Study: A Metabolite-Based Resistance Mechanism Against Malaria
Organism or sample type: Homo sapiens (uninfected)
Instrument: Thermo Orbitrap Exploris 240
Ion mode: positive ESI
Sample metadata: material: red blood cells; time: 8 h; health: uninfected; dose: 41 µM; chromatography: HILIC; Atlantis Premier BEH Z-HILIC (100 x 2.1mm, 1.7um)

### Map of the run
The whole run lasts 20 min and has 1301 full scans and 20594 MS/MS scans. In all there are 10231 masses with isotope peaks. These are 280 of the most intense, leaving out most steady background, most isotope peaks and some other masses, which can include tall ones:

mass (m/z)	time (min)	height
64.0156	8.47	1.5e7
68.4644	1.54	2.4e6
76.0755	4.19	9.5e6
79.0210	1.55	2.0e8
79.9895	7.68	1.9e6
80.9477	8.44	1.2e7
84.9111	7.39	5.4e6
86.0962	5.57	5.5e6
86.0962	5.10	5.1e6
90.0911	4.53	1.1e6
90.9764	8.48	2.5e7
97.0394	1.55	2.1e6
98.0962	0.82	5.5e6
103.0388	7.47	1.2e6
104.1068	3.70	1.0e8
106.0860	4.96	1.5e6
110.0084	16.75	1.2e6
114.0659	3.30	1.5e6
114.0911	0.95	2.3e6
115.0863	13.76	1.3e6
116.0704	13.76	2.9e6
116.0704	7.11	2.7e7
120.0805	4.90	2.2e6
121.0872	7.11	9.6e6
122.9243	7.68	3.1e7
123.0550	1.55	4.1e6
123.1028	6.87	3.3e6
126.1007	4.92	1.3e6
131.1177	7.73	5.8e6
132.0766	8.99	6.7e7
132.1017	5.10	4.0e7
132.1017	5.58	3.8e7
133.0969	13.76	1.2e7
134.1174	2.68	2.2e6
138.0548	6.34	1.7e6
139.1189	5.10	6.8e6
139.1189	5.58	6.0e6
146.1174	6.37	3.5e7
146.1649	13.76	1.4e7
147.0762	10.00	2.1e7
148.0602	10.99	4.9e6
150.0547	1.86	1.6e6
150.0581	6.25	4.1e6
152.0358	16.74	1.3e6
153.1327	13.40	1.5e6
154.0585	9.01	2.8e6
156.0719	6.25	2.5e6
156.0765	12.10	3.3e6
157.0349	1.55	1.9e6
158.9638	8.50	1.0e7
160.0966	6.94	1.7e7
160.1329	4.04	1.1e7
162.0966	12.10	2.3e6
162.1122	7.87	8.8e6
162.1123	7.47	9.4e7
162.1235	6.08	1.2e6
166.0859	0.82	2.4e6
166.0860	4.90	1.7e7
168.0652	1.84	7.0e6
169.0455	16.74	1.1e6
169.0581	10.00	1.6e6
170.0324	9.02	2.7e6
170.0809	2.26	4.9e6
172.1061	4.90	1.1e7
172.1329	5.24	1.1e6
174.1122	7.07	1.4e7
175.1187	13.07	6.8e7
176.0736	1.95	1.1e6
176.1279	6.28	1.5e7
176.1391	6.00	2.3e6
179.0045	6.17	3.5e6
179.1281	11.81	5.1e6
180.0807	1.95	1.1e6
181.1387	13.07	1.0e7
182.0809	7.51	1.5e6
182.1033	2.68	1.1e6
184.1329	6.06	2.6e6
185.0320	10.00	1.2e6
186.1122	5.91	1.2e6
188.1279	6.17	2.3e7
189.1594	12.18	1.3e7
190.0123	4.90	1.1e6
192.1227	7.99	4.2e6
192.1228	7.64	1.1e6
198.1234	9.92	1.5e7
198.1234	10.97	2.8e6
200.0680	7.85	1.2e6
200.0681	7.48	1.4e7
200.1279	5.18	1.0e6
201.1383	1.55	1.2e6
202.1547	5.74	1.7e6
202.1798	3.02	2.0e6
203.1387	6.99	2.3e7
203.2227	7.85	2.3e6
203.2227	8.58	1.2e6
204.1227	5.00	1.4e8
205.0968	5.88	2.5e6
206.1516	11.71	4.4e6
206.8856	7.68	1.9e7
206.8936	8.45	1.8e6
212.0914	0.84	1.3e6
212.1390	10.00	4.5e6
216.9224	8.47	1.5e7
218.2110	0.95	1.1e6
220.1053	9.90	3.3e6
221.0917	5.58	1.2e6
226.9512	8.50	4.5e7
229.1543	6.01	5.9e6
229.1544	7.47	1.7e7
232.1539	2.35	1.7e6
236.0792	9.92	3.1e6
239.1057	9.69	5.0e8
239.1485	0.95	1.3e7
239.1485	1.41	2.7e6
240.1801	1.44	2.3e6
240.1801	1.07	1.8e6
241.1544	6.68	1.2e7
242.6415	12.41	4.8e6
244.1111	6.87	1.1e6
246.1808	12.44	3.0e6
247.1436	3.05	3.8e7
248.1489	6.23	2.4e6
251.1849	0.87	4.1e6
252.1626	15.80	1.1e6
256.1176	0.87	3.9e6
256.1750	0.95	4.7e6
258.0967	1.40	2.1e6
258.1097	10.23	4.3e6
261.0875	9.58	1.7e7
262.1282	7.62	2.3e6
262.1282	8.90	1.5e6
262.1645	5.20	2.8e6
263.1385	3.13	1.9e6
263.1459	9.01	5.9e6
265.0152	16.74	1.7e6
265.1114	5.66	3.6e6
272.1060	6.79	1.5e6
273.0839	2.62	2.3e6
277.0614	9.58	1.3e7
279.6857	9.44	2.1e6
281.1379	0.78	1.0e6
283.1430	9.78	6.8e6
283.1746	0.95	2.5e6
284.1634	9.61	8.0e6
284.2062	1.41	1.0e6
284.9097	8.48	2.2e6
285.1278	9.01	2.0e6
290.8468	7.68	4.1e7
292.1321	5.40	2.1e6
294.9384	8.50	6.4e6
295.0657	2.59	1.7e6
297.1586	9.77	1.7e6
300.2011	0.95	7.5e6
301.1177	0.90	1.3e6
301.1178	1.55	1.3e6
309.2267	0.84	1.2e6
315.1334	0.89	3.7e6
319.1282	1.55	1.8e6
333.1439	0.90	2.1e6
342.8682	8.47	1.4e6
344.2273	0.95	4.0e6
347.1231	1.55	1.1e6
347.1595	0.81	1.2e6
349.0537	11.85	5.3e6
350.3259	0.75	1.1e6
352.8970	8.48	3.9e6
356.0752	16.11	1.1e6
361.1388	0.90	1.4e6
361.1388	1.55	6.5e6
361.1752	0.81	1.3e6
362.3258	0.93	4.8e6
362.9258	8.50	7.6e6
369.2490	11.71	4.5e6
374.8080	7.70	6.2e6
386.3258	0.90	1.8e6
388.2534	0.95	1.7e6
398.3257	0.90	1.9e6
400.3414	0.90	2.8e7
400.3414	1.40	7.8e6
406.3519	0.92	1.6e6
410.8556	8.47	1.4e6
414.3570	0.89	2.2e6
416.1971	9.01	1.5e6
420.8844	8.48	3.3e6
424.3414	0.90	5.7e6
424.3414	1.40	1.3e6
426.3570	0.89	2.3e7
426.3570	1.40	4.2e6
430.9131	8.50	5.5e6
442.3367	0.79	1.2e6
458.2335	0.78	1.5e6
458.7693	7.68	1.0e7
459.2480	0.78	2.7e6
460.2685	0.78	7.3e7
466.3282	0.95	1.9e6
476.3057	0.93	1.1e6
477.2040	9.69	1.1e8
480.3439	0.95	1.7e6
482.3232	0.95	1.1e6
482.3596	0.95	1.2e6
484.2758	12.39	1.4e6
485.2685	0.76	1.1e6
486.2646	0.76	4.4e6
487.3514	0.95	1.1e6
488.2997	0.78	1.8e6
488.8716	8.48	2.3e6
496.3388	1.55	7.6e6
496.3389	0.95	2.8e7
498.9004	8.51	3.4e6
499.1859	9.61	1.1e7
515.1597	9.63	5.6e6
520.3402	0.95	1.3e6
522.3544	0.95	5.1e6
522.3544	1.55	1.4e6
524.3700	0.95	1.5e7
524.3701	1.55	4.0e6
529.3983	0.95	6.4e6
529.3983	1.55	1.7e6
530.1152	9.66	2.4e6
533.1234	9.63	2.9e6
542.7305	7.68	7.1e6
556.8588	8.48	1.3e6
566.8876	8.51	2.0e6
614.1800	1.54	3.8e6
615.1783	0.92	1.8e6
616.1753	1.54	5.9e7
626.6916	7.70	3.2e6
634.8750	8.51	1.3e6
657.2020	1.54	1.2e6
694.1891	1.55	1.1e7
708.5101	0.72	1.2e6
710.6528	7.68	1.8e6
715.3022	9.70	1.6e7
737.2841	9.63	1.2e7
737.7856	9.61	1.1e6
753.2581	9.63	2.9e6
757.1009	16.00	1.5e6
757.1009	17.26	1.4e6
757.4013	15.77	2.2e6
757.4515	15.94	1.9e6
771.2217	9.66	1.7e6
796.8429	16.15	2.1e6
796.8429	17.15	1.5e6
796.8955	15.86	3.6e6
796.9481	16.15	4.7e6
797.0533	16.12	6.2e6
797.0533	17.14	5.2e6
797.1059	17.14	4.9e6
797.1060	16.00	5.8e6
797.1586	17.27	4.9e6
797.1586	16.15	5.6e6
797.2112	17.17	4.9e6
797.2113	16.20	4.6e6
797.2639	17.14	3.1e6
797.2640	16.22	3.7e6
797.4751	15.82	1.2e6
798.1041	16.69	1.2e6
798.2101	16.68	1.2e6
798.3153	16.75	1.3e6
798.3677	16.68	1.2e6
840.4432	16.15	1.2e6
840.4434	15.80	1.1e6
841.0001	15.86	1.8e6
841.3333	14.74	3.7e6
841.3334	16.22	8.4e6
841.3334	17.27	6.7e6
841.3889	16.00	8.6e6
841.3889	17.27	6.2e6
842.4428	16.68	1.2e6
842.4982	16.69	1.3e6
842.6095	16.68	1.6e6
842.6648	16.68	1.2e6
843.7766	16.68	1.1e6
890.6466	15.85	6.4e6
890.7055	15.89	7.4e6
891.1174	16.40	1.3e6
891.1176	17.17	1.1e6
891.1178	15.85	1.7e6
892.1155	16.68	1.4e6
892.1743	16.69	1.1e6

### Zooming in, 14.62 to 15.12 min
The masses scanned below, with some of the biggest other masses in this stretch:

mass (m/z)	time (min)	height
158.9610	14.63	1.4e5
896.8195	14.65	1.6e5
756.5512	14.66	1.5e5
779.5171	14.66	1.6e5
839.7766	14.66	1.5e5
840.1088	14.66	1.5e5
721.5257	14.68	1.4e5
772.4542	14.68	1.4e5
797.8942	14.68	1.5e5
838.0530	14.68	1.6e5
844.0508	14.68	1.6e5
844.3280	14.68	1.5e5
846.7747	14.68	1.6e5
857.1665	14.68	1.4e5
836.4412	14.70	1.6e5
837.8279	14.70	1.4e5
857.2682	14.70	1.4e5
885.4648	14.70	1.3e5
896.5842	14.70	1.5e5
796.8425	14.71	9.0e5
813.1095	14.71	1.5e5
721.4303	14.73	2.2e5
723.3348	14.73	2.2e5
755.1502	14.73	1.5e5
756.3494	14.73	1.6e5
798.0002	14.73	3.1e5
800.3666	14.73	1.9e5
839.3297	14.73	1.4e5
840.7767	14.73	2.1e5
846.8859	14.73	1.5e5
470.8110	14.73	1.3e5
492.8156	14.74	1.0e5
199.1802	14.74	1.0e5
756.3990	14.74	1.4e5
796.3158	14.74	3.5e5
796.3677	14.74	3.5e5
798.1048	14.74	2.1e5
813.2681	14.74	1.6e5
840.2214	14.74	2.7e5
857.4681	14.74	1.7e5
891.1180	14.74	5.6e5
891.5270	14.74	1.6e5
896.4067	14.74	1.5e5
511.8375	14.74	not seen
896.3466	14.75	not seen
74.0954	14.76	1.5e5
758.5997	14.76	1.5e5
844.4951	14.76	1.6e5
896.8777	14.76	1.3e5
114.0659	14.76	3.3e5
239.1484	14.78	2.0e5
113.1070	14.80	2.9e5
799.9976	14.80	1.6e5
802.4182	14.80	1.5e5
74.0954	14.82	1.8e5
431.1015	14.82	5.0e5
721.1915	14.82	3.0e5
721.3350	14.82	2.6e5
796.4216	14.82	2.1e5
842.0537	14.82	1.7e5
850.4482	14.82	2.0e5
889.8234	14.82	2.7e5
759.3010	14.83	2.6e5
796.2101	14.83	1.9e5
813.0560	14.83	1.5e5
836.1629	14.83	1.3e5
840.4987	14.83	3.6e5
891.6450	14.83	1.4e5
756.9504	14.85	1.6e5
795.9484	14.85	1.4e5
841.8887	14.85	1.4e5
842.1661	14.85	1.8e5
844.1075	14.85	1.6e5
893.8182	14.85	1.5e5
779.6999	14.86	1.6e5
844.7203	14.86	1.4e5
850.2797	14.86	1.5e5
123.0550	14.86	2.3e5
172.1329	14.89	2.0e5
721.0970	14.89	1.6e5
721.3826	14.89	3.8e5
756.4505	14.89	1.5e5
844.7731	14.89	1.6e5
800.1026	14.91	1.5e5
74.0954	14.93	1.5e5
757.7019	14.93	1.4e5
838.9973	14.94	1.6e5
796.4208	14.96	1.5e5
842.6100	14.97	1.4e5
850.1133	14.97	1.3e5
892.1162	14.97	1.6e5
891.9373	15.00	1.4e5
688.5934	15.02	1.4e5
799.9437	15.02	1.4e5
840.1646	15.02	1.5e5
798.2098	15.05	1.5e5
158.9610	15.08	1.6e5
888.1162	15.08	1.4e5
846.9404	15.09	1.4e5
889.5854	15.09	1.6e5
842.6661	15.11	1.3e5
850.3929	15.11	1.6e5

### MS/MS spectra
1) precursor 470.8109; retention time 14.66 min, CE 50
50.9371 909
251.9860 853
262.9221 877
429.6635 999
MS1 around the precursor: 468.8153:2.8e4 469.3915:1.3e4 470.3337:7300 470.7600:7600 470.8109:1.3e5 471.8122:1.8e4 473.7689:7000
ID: Likely inorganic or metal-containing ion.

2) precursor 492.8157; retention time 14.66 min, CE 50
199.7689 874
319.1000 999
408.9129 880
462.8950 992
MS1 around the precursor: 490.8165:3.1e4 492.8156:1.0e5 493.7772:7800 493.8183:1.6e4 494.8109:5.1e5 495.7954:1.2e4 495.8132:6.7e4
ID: Likely inorganic or metal-containing ion.

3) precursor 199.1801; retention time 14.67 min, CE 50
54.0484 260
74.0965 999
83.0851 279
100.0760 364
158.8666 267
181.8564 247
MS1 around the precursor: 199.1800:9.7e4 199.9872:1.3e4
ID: C11H23N2O+; most likely C11H22N2O as [M+H]+. No structure assigned.
Candidates for C11H22N2O [M+H]+, with the chance of each:
  3-cyclohexyl-1,1-diethylurea, CCN(CC)C(=O)NC1CCCCC1 (20%)
  none of these (80%)
Peak assignments:
  74.0965 = C4H12N+
  83.0851 = C6H11+
  100.0760 = C5H10NO+

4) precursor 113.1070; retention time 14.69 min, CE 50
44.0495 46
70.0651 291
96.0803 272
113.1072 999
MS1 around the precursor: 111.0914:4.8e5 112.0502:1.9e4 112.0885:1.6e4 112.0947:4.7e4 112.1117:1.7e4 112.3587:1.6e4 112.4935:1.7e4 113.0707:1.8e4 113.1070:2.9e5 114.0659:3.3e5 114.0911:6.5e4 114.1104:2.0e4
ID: Ion formula C6H13N2+; adduct and structure open.
Candidates for C6H12N2 [M+H]+, with the chance of each:
  2,4,5-trimethyl-2,3-dihydro-1H-imidazole, CC1=C(C)NC(C)N1 (6%)
  5,6-dimethyl-1,2,3,6-tetrahydropyrazine, CC1=NCCNC1C (6%)
  1,2,3,6,7,8-hexahydro-1,4-diazocine, C1=NCCNCCC1 (6%)
  1-[(2R)-pyrrolidin-2-yl]ethanimine, CC(=N)C1CCCN1 (3%)
  none of these (79%)
Peak assignments:
  44.0495 = C2H6N+
  70.0651 = C4H8N+
  96.0803 = C6H10N+
  113.1072 = precursor

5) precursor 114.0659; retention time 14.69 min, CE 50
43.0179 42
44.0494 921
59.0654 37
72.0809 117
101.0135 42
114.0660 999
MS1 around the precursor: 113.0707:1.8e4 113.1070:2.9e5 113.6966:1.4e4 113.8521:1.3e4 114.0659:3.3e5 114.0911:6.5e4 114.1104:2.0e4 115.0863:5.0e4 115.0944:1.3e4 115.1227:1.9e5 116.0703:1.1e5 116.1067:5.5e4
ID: Ion formula C4H8N3O+; adduct and structure open.
Candidates for C4H7N3O [M+H]+, with the chance of each:
  Creatinine, CN1CC(=O)NC1=N (34%)
  none of these (66%)
Peak assignments:
  43.0179 = C2H3O+
  44.0494 = C2H6N+
  114.0660 = precursor

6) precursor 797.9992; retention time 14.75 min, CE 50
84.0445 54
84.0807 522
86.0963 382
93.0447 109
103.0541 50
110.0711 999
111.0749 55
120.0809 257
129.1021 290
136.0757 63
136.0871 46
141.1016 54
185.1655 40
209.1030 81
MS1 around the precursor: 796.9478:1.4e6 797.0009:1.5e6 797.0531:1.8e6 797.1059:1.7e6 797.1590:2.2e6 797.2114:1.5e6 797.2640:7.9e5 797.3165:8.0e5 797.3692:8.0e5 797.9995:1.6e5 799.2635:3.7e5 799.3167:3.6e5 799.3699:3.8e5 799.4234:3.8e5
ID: By mass alone: 141.1016 C7H13N2O+, 136.0757 C8H10NO+, 129.1021 C6H13N2O+, 120.0809 C8H10N+, 110.0711 C5H8N3+, 93.0447 C5H5N2+, 86.0963 C5H12N+, 84.0807 C5H10N+, 84.0445 C4H6NO+. No confident formula. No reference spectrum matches. The spectrum may be mixed.

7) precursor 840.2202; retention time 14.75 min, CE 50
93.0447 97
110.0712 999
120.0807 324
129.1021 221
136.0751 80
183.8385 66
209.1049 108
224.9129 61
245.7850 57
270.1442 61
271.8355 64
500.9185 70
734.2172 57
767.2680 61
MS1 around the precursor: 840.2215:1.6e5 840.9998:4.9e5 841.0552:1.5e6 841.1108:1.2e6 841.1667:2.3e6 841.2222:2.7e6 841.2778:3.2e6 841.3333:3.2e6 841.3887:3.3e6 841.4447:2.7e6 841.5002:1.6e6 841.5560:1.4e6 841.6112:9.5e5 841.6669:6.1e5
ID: By mass alone: 136.0751 C8H10NO+, 129.1021 C6H13N2O+, 120.0807 C8H10N+, 110.0712 C5H8N3+, 93.0447 C5H5N2+. No confident formula. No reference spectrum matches. The spectrum may be mixed.

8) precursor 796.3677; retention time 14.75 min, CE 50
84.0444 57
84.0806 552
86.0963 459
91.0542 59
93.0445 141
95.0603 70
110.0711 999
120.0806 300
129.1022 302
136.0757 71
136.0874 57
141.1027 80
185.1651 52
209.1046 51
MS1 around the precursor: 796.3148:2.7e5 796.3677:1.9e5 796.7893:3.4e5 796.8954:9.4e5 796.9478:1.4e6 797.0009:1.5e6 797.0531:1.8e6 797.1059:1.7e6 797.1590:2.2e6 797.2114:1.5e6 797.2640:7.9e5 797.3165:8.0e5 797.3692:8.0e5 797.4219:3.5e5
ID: By mass alone: 136.0757 C8H10NO+, 129.1022 C6H13N2O+, 120.0806 C8H10N+, 110.0711 C5H8N3+, 95.0603 C5H7N2+, 93.0445 C5H5N2+, 91.0542 C7H7+, 86.0963 C5H12N+, 84.0806 C5H10N+, 84.0444 C4H6NO+. No confident formula. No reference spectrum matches. The spectrum may be mixed.

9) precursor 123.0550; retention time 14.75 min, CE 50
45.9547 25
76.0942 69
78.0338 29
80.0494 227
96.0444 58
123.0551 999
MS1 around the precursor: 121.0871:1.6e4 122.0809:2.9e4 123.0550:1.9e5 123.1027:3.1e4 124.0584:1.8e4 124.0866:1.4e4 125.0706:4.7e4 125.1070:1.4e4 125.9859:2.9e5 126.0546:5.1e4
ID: Tentatively Nicotinamide, NC(=O)c1cccnc1 or a related isomer (C6H6N2O, [M+H]+).
Candidates for C6H6N2O [M+H]+, with the chance of each:
  Nicotinamide, NC(=O)c1cccnc1 (48%)
  Isonicotinamide, NC(=O)c1ccncc1 (15%)
  none of these (37%)
Peak assignments:
  78.0338 = C5H4N+
  80.0494 = C5H6N+
  96.0444 = C5H6NO+
  123.0551 = precursor

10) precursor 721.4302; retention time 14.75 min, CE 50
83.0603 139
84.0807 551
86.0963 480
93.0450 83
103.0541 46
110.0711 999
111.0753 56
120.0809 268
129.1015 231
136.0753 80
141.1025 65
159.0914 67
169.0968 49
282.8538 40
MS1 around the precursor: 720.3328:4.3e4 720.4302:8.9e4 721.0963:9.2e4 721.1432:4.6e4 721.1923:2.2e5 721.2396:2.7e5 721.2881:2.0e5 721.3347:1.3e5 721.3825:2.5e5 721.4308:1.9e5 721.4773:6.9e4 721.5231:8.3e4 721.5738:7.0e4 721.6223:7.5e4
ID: By mass alone: 159.0914 C10H11N2+, 141.1025 C7H13N2O+, 136.0753 C8H10NO+, 120.0809 C8H10N+, 110.0711 C5H8N3+, 93.0450 C5H5N2+, 86.0963 C5H12N+, 84.0807 C5H10N+, 83.0603 C4H7N2+. Tentative formulas, best first: C30H62N6NaO12+ 0.15. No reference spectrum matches. The spectrum may be mixed.

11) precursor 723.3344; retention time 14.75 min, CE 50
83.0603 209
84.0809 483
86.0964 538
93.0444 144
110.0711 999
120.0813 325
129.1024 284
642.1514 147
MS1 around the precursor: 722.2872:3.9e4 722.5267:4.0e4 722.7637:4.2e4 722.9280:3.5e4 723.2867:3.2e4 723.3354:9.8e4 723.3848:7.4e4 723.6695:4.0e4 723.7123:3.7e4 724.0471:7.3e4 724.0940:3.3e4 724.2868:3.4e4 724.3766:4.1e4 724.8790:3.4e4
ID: By mass alone: 129.1024 C6H13N2O+, 110.0711 C5H8N3+, 93.0444 C5H5N2+, 86.0964 C5H12N+, 84.0809 C5H10N+, 83.0603 C4H7N2+. No confident formula. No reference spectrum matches. The spectrum may be mixed.

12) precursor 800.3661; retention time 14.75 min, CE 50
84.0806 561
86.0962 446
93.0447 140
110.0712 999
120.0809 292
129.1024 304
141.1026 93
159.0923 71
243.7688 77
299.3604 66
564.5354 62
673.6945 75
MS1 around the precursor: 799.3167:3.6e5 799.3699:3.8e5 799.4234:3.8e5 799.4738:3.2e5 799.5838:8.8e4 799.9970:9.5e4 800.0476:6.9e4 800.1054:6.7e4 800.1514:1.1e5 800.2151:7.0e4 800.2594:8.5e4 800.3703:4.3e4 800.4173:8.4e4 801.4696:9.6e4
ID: By mass alone: 141.1026 C7H13N2O+, 129.1024 C6H13N2O+, 120.0809 C8H10N+, 110.0712 C5H8N3+, 93.0447 C5H5N2+, 86.0962 C5H12N+, 84.0806 C5H10N+. No confident formula. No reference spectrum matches. The spectrum may be mixed.

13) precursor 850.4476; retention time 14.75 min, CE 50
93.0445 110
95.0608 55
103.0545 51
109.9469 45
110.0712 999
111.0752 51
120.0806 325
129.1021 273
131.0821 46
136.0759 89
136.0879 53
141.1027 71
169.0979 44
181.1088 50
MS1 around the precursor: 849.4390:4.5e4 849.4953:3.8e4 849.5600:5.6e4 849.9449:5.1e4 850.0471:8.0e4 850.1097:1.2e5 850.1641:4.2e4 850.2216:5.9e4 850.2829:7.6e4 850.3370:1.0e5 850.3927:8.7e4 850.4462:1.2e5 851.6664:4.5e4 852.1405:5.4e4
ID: By mass alone: 136.0759 C8H10NO+, 129.1021 C6H13N2O+, 120.0806 C8H10N+, 110.0712 C5H8N3+, 103.0545 C8H7+, 93.0445 C5H5N2+. No confident formula. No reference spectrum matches. The spectrum may be mixed.

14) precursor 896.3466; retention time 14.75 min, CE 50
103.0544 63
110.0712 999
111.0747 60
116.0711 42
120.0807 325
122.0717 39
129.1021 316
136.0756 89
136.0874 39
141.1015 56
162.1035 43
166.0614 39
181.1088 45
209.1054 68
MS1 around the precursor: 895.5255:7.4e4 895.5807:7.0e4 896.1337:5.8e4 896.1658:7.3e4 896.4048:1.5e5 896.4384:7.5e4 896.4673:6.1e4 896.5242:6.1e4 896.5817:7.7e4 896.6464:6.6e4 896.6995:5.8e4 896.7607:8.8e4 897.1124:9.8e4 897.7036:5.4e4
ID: By mass alone: 136.0756 C8H10NO+, 129.1021 C6H13N2O+, 120.0807 C8H10N+, 110.0712 C5H8N3+, 103.0544 C8H7+. No confident formula. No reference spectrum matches.

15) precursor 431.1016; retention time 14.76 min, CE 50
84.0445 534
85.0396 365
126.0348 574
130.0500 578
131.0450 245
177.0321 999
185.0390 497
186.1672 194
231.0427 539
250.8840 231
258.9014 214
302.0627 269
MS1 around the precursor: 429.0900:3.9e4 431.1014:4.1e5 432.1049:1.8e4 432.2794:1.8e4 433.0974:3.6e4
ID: By mass alone: 130.0500 C5H8NO3+, 85.0396 C3H5N2O+, 84.0445 C4H6NO+. No confident formula. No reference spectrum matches.

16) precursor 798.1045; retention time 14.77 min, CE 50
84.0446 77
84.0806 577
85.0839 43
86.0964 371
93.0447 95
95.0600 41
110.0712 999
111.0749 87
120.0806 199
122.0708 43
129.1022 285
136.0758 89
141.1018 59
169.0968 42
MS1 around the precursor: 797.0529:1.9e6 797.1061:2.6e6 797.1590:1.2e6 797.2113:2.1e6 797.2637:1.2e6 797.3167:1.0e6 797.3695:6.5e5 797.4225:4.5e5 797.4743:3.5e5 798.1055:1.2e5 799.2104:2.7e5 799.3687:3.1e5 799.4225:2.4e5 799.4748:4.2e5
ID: By mass alone: 141.1018 C7H13N2O+, 136.0758 C8H10NO+, 129.1022 C6H13N2O+, 120.0806 C8H10N+, 110.0712 C5H8N3+, 93.0447 C5H5N2+, 86.0964 C5H12N+, 84.0806 C5H10N+, 84.0446 C4H6NO+. No confident formula. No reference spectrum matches. The spectrum may be mixed.

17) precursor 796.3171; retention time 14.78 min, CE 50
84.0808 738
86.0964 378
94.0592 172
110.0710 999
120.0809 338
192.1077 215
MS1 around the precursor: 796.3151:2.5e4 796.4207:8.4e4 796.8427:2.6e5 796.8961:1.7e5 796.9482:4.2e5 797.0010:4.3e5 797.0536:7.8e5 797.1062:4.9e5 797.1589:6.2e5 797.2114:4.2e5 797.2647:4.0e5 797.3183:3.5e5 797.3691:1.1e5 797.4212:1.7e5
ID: By mass alone: 120.0809 C8H10N+, 110.0710 C5H8N3+, 86.0964 C5H12N+, 84.0808 C5H10N+. No confident formula. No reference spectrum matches. The spectrum may be mixed.

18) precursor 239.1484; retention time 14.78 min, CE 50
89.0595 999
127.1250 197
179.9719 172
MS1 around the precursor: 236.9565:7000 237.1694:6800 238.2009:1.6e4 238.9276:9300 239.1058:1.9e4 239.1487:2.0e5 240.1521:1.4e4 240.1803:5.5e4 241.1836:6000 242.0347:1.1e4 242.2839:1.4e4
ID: Tentatively pentaethylene glycol, OCCOCCOCCOCCOCCO (C10H22O6, [M+H]+).
Candidates for C10H22O6 [M+H]+, with the chance of each:
  pentaethylene glycol, OCCOCCOCCOCCOCCO (52%)
  none of these (48%)
Peak assignments:
  89.0595 = C4H9O2+

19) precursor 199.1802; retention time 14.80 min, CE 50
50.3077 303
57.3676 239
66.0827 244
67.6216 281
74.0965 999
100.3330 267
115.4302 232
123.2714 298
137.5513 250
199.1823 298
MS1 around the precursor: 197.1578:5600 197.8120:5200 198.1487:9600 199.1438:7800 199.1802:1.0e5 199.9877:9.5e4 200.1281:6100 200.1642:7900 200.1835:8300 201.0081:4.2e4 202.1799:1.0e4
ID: Ion formula C11H23N2O+; adduct and structure open. This scan alone may not settle the call. Much of the strong signal is not assigned to this ion.

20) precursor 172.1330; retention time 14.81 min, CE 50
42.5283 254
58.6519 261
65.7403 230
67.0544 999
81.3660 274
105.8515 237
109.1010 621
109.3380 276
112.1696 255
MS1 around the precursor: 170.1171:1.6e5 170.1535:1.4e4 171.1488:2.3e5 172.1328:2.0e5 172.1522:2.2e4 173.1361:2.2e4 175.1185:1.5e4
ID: Ion formula C9H18NO2+; adduct and structure open. Much of the strong signal is not assigned to this ion.

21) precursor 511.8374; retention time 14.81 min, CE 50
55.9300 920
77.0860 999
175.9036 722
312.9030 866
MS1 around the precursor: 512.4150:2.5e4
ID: Likely inorganic or metal-containing ion.

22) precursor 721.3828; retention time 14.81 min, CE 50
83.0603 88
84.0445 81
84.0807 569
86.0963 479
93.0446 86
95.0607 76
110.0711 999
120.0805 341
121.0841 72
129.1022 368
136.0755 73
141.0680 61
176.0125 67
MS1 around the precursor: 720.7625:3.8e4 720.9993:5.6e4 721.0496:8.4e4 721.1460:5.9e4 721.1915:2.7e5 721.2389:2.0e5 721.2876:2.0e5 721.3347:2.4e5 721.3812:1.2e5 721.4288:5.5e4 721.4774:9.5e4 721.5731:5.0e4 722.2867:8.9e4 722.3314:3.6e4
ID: By mass alone: 136.0755 C8H10NO+, 129.1022 C6H13N2O+, 120.0805 C8H10N+, 110.0711 C5H8N3+, 95.0607 C5H7N2+, 93.0446 C5H5N2+, 86.0963 C5H12N+, 84.0807 C5H10N+, 84.0445 C4H6NO+, 83.0603 C4H7N2+. No confident formula. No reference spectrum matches. The spectrum may be mixed.

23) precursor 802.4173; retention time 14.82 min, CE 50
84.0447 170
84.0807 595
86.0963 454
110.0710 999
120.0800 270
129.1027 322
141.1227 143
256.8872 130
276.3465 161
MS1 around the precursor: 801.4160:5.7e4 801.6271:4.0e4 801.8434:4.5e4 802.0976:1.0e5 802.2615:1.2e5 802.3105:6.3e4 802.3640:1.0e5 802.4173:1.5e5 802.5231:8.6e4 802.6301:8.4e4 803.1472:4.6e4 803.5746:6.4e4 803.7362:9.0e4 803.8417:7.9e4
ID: By mass alone: 110.0710 C5H8N3+, 86.0963 C5H12N+, 84.0807 C5H10N+, 84.0447 C4H6NO+. No confident formula. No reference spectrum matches. The spectrum may be mixed.

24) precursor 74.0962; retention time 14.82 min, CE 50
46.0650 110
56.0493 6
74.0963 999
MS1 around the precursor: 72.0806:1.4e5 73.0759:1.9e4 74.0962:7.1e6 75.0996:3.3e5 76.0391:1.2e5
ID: Ion formula C4H12N+; adduct and structure open. May be an in-source fragment.
Peak assignments:
  46.0650 = C2H8N+
  74.0963 = precursor

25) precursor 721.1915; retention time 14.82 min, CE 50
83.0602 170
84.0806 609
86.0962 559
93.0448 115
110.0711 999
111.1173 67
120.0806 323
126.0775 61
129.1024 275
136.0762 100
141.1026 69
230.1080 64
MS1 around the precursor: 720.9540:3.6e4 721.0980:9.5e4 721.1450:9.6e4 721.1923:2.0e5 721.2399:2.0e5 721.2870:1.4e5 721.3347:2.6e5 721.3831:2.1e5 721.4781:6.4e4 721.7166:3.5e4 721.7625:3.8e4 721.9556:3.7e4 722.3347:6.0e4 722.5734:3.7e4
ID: By mass alone: 141.1026 C7H13N2O+, 129.1024 C6H13N2O+, 120.0806 C8H10N+, 110.0711 C5H8N3+, 93.0448 C5H5N2+, 86.0962 C5H12N+, 84.0806 C5H10N+, 83.0602 C4H7N2+. No confident formula. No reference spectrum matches. The spectrum may be mixed.

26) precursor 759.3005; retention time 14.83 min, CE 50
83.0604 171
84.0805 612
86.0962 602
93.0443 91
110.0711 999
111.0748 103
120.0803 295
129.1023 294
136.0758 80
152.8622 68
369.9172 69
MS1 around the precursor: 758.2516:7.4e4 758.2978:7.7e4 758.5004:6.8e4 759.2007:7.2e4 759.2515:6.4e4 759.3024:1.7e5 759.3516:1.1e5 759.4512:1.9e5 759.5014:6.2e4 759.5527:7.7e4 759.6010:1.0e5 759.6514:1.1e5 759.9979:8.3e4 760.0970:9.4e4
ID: By mass alone: 136.0758 C8H10NO+, 129.1023 C6H13N2O+, 120.0803 C8H10N+, 110.0711 C5H8N3+, 93.0443 C5H5N2+, 86.0962 C5H12N+, 84.0805 C5H10N+, 83.0604 C4H7N2+. No confident formula. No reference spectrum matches. The spectrum may be mixed.

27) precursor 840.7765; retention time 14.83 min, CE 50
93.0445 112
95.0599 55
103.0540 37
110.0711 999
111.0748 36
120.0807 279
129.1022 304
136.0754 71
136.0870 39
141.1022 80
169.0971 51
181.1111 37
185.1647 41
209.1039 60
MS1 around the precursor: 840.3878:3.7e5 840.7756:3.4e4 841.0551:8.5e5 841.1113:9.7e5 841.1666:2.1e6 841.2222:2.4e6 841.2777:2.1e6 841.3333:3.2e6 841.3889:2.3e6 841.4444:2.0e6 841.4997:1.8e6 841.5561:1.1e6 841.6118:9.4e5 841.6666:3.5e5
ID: By mass alone: 169.0971 C8H13N2O2+, 141.1022 C7H13N2O+, 136.0754 C8H10NO+, 129.1022 C6H13N2O+, 120.0807 C8H10N+, 110.0711 C5H8N3+, 95.0599 C5H7N2+, 93.0445 C5H5N2+. No confident formula. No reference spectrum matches. The spectrum may be mixed.

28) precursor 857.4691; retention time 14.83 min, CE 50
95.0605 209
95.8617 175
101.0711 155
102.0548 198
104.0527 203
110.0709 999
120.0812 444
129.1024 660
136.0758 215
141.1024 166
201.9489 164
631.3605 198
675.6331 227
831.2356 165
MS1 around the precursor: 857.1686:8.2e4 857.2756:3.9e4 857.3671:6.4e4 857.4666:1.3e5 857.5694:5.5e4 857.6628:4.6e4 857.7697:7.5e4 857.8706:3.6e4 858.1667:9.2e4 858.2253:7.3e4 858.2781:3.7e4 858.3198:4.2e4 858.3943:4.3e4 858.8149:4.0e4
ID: By mass alone: 141.1024 C7H13N2O+, 136.0758 C8H10NO+, 129.1024 C6H13N2O+, 110.0709 C5H8N3+, 102.0548 C4H8NO2+, 101.0711 C4H9N2O+, 95.0605 C5H7N2+. No confident formula. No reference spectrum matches. The spectrum may be mixed.

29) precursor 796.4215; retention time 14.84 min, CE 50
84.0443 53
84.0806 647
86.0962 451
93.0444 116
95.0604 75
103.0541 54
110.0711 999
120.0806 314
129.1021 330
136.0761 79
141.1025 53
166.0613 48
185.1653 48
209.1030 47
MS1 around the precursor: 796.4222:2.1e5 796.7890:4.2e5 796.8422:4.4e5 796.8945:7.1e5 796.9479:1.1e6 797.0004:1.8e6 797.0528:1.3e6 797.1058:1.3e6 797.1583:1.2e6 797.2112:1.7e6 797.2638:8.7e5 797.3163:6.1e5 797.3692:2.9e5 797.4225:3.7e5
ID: By mass alone: 141.1025 C7H13N2O+, 129.1021 C6H13N2O+, 120.0806 C8H10N+, 110.0711 C5H8N3+, 103.0541 C8H7+, 95.0604 C5H7N2+, 93.0444 C5H5N2+, 86.0962 C5H12N+, 84.0806 C5H10N+, 84.0443 C4H6NO+. No confident formula. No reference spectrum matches. The spectrum may be mixed.

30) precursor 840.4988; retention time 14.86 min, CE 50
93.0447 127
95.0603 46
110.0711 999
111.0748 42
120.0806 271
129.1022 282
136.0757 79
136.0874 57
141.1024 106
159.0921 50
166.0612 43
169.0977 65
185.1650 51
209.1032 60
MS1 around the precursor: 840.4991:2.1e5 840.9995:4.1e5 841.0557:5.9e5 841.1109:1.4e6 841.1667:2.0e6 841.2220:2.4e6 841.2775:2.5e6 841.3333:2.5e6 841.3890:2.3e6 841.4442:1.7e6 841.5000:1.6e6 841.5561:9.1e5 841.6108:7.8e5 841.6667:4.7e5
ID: By mass alone: 141.1024 C7H13N2O+, 136.0757 C8H10NO+, 129.1022 C6H13N2O+, 120.0806 C8H10N+, 110.0711 C5H8N3+, 93.0447 C5H5N2+. No confident formula. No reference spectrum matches. The spectrum may be mixed.

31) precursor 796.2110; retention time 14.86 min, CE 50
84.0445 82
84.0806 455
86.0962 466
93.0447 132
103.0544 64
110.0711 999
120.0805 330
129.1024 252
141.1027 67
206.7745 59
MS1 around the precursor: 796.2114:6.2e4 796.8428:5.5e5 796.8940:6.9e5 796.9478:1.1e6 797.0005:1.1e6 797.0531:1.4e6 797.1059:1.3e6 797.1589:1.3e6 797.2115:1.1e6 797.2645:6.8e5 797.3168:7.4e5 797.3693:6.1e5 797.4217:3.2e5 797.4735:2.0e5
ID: By mass alone: 129.1024 C6H13N2O+, 120.0805 C8H10N+, 110.0711 C5H8N3+, 103.0544 C8H7+, 93.0447 C5H5N2+, 86.0962 C5H12N+, 84.0806 C5H10N+, 84.0445 C4H6NO+. No confident formula. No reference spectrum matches. The spectrum may be mixed.

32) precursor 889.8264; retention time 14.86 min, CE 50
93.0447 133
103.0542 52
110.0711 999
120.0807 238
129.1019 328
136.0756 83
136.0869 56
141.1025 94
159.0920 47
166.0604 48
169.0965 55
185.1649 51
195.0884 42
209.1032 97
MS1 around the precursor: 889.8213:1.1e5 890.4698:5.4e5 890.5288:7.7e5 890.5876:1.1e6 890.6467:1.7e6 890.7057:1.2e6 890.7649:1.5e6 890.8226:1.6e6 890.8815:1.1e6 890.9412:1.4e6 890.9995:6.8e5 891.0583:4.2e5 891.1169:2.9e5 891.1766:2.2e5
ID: By mass alone: 169.0965 C8H13N2O2+, 141.1025 C7H13N2O+, 136.0869 C7H10N3+, 136.0756 C8H10NO+, 129.1019 C6H13N2O+, 120.0807 C8H10N+, 110.0711 C5H8N3+, 103.0542 C8H7+, 93.0447 C5H5N2+. No confident formula. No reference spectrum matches. The spectrum may be mixed.

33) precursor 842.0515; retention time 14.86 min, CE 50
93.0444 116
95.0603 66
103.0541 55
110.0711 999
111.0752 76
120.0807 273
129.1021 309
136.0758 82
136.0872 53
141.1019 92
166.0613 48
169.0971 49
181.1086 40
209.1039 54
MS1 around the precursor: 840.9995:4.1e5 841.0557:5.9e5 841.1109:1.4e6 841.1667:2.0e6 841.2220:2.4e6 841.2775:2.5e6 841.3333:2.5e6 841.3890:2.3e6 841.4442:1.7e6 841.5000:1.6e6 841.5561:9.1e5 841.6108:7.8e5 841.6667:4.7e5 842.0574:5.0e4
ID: By mass alone: 141.1019 C7H13N2O+, 136.0872 C7H10N3+, 136.0758 C8H10NO+, 129.1021 C6H13N2O+, 120.0807 C8H10N+, 110.0711 C5H8N3+, 103.0541 C8H7+, 95.0603 C5H7N2+, 93.0444 C5H5N2+. No confident formula. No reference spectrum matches. The spectrum may be mixed.

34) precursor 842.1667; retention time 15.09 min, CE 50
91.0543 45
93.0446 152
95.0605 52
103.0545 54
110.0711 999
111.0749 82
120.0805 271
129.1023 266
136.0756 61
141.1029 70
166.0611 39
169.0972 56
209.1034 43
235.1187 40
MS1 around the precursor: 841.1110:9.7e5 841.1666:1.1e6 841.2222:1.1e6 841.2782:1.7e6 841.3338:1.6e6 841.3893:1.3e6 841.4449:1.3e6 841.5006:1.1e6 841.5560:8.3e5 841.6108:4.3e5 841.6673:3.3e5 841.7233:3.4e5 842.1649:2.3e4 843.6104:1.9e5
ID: By mass alone: 169.0972 C8H13N2O2+, 136.0756 C8H10NO+, 129.1023 C6H13N2O+, 120.0805 C8H10N+, 110.0711 C5H8N3+, 103.0545 C8H7+, 95.0605 C5H7N2+, 93.0446 C5H5N2+. No confident formula. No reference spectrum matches. The spectrum may be mixed.

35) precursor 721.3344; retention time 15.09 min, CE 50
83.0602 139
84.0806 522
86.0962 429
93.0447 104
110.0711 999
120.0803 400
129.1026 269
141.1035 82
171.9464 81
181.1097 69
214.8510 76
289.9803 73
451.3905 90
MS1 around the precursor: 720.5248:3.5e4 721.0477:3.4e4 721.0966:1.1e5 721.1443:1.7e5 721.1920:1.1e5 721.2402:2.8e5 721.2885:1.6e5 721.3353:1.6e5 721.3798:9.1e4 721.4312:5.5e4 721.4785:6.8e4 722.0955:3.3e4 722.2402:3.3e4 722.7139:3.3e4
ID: By mass alone: 120.0803 C8H10N+, 110.0711 C5H8N3+, 93.0447 C5H5N2+, 86.0962 C5H12N+, 84.0806 C5H10N+, 83.0602 C4H7N2+. Tentative formulas, best first: C35H50N6NaO7S+ 0.10. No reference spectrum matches. The spectrum may be mixed.

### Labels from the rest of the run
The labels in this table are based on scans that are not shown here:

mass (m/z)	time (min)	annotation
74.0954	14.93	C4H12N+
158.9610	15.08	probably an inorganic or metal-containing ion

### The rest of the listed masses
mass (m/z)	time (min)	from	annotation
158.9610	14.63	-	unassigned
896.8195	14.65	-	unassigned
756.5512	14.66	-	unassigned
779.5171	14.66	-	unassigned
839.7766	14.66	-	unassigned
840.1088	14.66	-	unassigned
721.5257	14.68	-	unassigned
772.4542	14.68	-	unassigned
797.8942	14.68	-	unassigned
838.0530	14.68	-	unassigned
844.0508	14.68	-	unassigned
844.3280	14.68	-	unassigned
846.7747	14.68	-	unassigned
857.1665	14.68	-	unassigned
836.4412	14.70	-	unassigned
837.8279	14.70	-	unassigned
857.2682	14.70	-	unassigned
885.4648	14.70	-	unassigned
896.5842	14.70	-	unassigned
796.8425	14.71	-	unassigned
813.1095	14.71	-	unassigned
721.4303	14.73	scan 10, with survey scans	probably an isotope peak of 721.0963
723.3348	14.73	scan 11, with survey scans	probably an isotope peak of 721.3350
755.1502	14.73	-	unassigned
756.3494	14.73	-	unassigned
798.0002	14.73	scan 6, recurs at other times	unassigned (perhaps background, or a peak's tail)
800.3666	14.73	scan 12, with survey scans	probably an isotope peak of 797.3694
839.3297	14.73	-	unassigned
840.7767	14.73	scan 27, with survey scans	probably an isotope peak of 839.7766
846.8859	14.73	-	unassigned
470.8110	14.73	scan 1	probably an inorganic or metal-containing ion
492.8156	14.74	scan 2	probably an inorganic or metal-containing ion
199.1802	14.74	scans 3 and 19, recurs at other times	probably C11H22N2O [M+H]+ (perhaps background, or a peak's tail)
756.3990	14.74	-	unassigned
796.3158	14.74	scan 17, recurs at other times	unassigned (perhaps background, or a peak's tail)
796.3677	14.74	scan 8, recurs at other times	unassigned (perhaps background, or a peak's tail)
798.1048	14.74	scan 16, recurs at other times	unassigned (perhaps background, or a peak's tail)
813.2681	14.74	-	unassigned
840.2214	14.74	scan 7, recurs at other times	unassigned (perhaps background, or a peak's tail)
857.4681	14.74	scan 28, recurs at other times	unassigned (perhaps background, or a peak's tail)
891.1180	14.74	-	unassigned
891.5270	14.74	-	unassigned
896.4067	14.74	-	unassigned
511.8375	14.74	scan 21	probably an inorganic or metal-containing ion (not in the survey scan, so doubtful)
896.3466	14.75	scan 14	unassigned
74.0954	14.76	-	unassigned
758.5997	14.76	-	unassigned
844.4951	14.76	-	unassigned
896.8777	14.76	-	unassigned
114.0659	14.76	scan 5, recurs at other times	C4H8N3O+ (perhaps background, or a peak's tail)
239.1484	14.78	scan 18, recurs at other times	tentatively pentaethylene glycol, C10H22O6 [M+H]+, usually a lab contaminant (perhaps background, or a peak's tail)
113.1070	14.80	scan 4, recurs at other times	C6H13N2+ (perhaps background, or a peak's tail)
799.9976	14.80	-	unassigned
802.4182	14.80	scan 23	unassigned
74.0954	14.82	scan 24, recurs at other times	C4H12N+ (perhaps background, or a peak's tail)
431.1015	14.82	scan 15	unassigned
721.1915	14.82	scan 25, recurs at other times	unassigned (perhaps background, or a peak's tail)
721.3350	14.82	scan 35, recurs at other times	unassigned (perhaps background, or a peak's tail)
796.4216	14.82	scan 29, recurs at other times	unassigned (perhaps background, or a peak's tail)
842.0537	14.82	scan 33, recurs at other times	unassigned (perhaps background, or a peak's tail)
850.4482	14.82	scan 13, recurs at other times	unassigned (perhaps background, or a peak's tail)
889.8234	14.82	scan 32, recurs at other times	unassigned (perhaps background, or a peak's tail)
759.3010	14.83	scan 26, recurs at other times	unassigned (perhaps background, or a peak's tail)
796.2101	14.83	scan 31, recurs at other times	unassigned (perhaps background, or a peak's tail)
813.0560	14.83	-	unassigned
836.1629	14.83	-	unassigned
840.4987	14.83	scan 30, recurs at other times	unassigned (perhaps background, or a peak's tail)
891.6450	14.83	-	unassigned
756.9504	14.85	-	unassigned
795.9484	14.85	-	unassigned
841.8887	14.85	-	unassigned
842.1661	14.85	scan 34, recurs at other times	unassigned (perhaps background, or a peak's tail)
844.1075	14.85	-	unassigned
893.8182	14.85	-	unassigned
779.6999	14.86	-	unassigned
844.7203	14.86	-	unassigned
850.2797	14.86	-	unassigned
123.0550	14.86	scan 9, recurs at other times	tentatively Nicotinamide or an isomer, C6H6N2O [M+H]+ (perhaps background, or a peak's tail)
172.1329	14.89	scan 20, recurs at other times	probably C9H18NO2+ (the spectrum may be mixed) (perhaps background, or a peak's tail)
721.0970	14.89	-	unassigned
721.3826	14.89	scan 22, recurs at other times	unassigned (perhaps background, or a peak's tail)
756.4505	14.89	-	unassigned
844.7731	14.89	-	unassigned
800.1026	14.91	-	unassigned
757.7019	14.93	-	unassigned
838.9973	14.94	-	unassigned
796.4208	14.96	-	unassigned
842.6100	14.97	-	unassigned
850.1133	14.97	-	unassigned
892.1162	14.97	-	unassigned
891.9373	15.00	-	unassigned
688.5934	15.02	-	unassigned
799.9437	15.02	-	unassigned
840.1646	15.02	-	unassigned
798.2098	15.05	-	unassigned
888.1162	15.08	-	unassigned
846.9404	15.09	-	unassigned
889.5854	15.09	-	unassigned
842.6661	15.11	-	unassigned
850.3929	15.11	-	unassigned